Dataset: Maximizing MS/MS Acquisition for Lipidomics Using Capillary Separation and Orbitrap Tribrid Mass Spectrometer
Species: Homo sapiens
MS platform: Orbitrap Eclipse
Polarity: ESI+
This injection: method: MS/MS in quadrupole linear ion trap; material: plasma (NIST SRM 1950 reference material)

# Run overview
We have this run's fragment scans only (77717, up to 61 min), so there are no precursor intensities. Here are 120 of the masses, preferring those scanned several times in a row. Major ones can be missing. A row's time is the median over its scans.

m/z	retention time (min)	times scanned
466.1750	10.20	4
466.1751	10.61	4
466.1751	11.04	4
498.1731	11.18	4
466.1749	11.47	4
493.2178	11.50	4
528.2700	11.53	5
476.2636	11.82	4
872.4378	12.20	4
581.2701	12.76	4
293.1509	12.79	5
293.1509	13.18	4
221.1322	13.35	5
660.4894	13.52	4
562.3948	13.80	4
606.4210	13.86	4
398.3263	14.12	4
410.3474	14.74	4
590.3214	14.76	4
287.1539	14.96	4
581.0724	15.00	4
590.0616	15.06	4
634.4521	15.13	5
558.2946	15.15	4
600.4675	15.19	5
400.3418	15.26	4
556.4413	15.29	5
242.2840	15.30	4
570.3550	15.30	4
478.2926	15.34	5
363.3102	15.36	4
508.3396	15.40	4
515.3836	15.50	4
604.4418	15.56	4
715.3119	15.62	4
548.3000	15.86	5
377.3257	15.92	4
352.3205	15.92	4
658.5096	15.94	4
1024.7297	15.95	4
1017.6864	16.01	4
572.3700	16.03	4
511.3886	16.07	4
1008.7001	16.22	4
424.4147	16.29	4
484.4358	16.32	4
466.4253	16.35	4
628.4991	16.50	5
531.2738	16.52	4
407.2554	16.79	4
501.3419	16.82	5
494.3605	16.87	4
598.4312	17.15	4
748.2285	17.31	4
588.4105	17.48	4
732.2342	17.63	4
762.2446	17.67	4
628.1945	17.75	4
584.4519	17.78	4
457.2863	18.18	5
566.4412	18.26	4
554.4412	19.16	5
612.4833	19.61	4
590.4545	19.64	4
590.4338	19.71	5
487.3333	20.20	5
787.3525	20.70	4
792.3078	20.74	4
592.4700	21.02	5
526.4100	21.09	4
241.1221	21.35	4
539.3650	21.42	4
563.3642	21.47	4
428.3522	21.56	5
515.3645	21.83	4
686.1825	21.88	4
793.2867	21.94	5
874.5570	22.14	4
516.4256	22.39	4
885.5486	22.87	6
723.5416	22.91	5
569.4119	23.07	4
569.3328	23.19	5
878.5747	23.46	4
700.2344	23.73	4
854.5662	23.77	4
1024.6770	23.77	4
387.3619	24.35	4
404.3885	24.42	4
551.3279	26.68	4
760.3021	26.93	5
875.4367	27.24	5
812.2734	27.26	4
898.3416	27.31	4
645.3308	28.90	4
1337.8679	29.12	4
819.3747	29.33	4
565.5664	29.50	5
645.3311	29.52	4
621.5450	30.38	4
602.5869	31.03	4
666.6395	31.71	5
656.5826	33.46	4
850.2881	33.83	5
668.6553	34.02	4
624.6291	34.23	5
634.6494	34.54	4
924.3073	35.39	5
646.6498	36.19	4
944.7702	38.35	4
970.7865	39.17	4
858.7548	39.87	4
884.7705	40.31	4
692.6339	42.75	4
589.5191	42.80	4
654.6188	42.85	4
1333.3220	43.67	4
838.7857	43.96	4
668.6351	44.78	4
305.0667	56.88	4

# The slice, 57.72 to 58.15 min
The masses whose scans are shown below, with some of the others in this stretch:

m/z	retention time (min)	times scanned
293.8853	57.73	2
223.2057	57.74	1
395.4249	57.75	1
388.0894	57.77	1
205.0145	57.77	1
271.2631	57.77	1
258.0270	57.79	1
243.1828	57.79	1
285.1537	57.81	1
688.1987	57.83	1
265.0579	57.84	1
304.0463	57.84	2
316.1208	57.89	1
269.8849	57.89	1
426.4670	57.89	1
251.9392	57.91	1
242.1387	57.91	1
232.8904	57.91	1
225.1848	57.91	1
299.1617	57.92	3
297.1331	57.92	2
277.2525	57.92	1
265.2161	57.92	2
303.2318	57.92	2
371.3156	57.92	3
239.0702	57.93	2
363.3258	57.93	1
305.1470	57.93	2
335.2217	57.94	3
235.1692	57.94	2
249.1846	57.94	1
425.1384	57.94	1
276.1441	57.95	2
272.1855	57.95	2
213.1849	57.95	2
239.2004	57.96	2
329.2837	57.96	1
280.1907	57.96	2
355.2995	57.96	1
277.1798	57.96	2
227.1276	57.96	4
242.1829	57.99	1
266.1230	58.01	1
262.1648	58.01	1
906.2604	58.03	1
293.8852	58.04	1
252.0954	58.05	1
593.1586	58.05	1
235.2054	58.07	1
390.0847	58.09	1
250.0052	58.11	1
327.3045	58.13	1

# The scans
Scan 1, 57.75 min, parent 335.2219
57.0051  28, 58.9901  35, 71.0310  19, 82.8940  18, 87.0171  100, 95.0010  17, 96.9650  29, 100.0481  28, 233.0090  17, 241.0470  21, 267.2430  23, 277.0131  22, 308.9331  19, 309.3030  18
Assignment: Best ion formula, uncertain: C20H31O4+. Much of the strong signal is not assigned to this ion.

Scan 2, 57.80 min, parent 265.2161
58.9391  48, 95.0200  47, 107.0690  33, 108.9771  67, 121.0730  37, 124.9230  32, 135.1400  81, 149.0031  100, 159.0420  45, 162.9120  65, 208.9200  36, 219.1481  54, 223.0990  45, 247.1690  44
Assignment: Formula: undetermined. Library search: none.

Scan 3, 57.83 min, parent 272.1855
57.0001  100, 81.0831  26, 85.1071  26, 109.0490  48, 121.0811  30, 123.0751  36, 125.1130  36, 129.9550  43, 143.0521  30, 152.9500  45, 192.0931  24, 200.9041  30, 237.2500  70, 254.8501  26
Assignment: Best ion formula, uncertain: C14H26NO4+. Much of the strong signal is not assigned to this ion.

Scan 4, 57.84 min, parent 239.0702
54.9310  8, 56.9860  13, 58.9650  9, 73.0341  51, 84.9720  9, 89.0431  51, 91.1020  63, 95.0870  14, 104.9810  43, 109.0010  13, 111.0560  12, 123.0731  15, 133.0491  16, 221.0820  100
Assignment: Best ion formula, uncertain: C15H11O3+. This scan alone may not settle the call. Much of the strong signal is not assigned to this ion.

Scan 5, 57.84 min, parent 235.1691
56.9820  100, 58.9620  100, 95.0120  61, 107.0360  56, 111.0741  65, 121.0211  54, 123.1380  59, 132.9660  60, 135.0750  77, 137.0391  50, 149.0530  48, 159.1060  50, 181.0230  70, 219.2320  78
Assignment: Best ion formula, uncertain: C15H23O2+. Much of the strong signal is not assigned to this ion.

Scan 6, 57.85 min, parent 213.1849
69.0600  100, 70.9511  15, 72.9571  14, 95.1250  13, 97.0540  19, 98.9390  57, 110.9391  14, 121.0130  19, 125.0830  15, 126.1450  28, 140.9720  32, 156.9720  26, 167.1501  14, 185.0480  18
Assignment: Best ion formula, uncertain: C13H25O2+. Much of the strong signal is not assigned to this ion.

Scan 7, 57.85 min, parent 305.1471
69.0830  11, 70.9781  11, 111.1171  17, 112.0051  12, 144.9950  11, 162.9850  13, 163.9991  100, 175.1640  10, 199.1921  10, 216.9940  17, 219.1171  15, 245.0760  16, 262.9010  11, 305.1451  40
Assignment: Best ion formula, uncertain: C14H22N2NaO4+. This scan alone may not settle the call.

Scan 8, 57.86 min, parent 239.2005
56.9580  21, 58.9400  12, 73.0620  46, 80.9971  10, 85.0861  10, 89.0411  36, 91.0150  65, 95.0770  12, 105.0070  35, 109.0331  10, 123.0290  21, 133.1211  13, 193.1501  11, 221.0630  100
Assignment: Best ion formula, uncertain: C15H27O2+. Much of the strong signal is not assigned to this ion.

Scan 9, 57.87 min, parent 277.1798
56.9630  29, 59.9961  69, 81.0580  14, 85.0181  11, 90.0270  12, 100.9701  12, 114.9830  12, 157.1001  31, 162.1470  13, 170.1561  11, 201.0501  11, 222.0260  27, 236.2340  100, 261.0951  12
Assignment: Best ion formula, uncertain: C17H25O3+. Much of the strong signal is not assigned to this ion.

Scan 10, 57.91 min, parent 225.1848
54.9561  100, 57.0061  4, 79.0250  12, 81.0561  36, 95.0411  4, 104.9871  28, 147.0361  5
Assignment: Composition C14H25O2+; not identified further. This scan alone may not settle the call. Much of the strong signal is not assigned to this ion.

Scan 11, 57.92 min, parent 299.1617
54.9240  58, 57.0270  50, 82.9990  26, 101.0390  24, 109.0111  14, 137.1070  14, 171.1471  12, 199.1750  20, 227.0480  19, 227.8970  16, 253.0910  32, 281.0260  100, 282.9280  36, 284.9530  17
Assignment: Formula: undetermined. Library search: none.

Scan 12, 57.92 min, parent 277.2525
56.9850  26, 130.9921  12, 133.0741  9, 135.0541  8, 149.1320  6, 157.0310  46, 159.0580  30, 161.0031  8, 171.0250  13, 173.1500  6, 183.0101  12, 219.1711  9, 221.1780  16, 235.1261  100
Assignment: Formula: undetermined. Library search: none.

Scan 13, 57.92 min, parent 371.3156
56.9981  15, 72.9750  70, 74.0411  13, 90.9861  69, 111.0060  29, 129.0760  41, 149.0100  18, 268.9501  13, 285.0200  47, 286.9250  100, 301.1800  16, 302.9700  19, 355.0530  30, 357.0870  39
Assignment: Best ion formula, uncertain: C22H43O4+. This ion alone may not settle the call. Much of the strong signal is not assigned to this ion.

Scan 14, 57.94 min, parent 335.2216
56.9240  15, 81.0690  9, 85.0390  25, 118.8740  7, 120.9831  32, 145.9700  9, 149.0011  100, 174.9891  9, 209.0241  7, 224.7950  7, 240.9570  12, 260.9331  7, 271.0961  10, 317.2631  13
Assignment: Best ion formula, uncertain: C20H31O4+.

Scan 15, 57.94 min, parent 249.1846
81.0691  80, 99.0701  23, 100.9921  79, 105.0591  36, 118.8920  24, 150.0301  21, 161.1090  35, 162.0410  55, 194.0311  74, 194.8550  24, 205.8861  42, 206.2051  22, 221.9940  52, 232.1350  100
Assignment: Best ion formula, uncertain: C16H25O2+. This scan alone may not settle the call. Much of the strong signal is not assigned to this ion.

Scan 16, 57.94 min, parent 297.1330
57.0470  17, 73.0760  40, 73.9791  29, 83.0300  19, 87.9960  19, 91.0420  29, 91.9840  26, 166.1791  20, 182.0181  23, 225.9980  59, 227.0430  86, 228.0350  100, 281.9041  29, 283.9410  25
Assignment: Formula: undetermined. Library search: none.

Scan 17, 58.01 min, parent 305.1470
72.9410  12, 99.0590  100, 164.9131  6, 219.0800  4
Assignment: Best ion formula, uncertain: C14H22N2NaO4+. This scan alone may not settle the call. Much of the strong signal is not assigned to this ion.

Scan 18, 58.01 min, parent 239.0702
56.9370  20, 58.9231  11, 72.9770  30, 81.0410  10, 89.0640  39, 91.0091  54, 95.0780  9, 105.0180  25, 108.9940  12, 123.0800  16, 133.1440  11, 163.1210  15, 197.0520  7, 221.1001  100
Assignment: Formula: undetermined. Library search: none.

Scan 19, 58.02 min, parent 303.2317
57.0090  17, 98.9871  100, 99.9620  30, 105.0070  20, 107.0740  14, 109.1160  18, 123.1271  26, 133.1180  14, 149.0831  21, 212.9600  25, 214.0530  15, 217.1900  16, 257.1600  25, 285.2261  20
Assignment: Best ion formula, uncertain: C20H31O2+. Much of the strong signal is not assigned to this ion.

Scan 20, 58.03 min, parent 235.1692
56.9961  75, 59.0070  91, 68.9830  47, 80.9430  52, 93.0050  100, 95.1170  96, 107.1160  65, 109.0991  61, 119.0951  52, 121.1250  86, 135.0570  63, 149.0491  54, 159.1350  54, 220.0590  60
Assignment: Best ion formula, uncertain: C15H23O2+. Much of the strong signal is not assigned to this ion.

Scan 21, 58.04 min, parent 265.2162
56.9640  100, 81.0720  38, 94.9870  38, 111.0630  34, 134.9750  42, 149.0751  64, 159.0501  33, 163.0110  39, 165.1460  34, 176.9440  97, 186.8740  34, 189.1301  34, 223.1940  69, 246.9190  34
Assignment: Formula: undetermined. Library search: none.

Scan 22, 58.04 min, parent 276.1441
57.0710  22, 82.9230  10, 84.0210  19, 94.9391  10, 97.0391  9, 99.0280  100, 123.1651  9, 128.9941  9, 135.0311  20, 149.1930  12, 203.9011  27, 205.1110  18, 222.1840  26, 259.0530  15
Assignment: Formula: undetermined. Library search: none.

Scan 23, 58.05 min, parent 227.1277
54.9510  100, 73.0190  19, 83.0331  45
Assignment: Composition C12H19O4+; not identified further. This scan alone may not settle the call. Much of the strong signal is not assigned to this ion.

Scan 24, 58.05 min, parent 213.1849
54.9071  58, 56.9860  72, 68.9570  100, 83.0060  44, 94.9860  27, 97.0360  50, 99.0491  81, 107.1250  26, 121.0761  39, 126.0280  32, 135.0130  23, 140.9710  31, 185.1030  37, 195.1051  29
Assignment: Best ion formula, uncertain: C13H25O2+. Much of the strong signal is not assigned to this ion.

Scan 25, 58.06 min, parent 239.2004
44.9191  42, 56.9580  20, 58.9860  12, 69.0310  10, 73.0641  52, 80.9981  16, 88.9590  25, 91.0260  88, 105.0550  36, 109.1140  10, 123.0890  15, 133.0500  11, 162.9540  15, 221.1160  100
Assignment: Best ion formula, uncertain: C15H27O2+. Much of the strong signal is not assigned to this ion.

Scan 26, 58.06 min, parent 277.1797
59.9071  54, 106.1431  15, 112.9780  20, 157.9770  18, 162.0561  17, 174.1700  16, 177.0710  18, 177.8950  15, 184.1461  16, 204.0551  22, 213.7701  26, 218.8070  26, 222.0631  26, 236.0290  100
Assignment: Best ion formula, uncertain: C17H25O3+. Much of the strong signal is not assigned to this ion.

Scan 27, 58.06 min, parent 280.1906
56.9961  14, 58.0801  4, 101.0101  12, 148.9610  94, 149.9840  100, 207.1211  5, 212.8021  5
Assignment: Best ion formula, uncertain: C16H26NO3+. Much of the strong signal is not assigned to this ion.

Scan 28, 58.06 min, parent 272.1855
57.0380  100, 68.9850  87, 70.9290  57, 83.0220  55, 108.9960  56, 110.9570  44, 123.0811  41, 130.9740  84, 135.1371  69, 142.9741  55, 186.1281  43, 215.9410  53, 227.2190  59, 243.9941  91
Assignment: Best ion formula, uncertain: C14H26NO4+. Much of the strong signal is not assigned to this ion.

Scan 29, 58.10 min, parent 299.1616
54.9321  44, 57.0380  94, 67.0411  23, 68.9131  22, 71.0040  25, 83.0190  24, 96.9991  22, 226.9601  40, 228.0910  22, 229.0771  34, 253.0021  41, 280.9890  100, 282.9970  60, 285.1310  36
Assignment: Best ion formula, uncertain: C17H24NaO3+. This ion alone may not settle the call.

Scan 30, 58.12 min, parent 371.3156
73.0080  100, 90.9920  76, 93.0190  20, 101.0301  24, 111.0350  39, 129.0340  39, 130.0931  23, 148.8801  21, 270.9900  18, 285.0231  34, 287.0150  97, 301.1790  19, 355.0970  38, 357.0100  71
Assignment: Best ion formula, uncertain: C22H43O4+. This ion alone may not settle the call. Much of the strong signal is not assigned to this ion.

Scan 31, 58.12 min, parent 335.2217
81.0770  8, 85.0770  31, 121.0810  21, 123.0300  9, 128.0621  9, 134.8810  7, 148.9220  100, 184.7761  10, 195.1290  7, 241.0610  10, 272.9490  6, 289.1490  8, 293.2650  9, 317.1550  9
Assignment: Best ion formula, uncertain: C20H31O4+.

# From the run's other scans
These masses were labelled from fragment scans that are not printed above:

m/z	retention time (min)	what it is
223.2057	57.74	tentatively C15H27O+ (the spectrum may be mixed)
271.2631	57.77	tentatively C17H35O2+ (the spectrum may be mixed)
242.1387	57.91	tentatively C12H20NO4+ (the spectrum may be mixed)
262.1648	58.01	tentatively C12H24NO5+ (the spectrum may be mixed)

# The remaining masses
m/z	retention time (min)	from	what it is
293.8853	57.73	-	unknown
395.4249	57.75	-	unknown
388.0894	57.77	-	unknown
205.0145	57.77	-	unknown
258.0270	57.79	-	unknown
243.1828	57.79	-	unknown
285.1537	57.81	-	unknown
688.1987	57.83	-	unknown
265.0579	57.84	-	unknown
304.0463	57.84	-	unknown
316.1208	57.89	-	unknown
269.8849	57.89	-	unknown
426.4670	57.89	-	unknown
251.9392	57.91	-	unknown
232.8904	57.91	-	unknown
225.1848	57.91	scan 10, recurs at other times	probably C14H25O2+ (the spectrum may be mixed) (perhaps background, or a peak's tail)
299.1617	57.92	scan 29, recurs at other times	tentatively C17H24NaO3+ (perhaps background, or a peak's tail)
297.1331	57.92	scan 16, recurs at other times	unknown (perhaps background, or a peak's tail)
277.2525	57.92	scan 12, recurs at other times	unknown (perhaps background, or a peak's tail)
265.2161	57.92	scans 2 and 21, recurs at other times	unknown (perhaps background, or a peak's tail)
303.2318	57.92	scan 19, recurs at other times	tentatively C20H31O2+ (the spectrum may be mixed) (perhaps background, or a peak's tail)
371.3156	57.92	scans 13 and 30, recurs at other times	tentatively C22H43O4+ (the spectrum may be mixed) (perhaps background, or a peak's tail)
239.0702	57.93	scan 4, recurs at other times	tentatively C15H11O3+ (the spectrum may be mixed) (perhaps background, or a peak's tail)
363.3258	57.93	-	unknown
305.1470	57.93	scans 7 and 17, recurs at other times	tentatively C14H22N2NaO4+ (perhaps background, or a peak's tail)
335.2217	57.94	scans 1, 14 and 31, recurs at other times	tentatively C20H31O4+ (the spectrum may be mixed) (perhaps background, or a peak's tail)
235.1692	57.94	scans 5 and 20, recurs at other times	tentatively C15H23O2+ (the spectrum may be mixed) (perhaps background, or a peak's tail)
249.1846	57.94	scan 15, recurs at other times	tentatively C16H25O2+ (the spectrum may be mixed) (perhaps background, or a peak's tail)
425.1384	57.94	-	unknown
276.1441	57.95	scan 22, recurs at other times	unknown (perhaps background, or a peak's tail)
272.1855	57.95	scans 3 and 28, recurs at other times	tentatively C14H26NO4+ (the spectrum may be mixed) (perhaps background, or a peak's tail)
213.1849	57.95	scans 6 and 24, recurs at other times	tentatively C13H25O2+ (the spectrum may be mixed) (perhaps background, or a peak's tail)
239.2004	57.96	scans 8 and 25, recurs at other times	tentatively C15H27O2+ (the spectrum may be mixed) (perhaps background, or a peak's tail)
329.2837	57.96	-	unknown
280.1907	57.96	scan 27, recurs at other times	tentatively C16H26NO3+ (the spectrum may be mixed) (perhaps background, or a peak's tail)
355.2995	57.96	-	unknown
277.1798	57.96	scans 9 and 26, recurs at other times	tentatively C17H25O3+ (the spectrum may be mixed) (perhaps background, or a peak's tail)
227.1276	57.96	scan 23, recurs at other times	probably C12H19O4+ (the spectrum may be mixed) (perhaps background, or a peak's tail)
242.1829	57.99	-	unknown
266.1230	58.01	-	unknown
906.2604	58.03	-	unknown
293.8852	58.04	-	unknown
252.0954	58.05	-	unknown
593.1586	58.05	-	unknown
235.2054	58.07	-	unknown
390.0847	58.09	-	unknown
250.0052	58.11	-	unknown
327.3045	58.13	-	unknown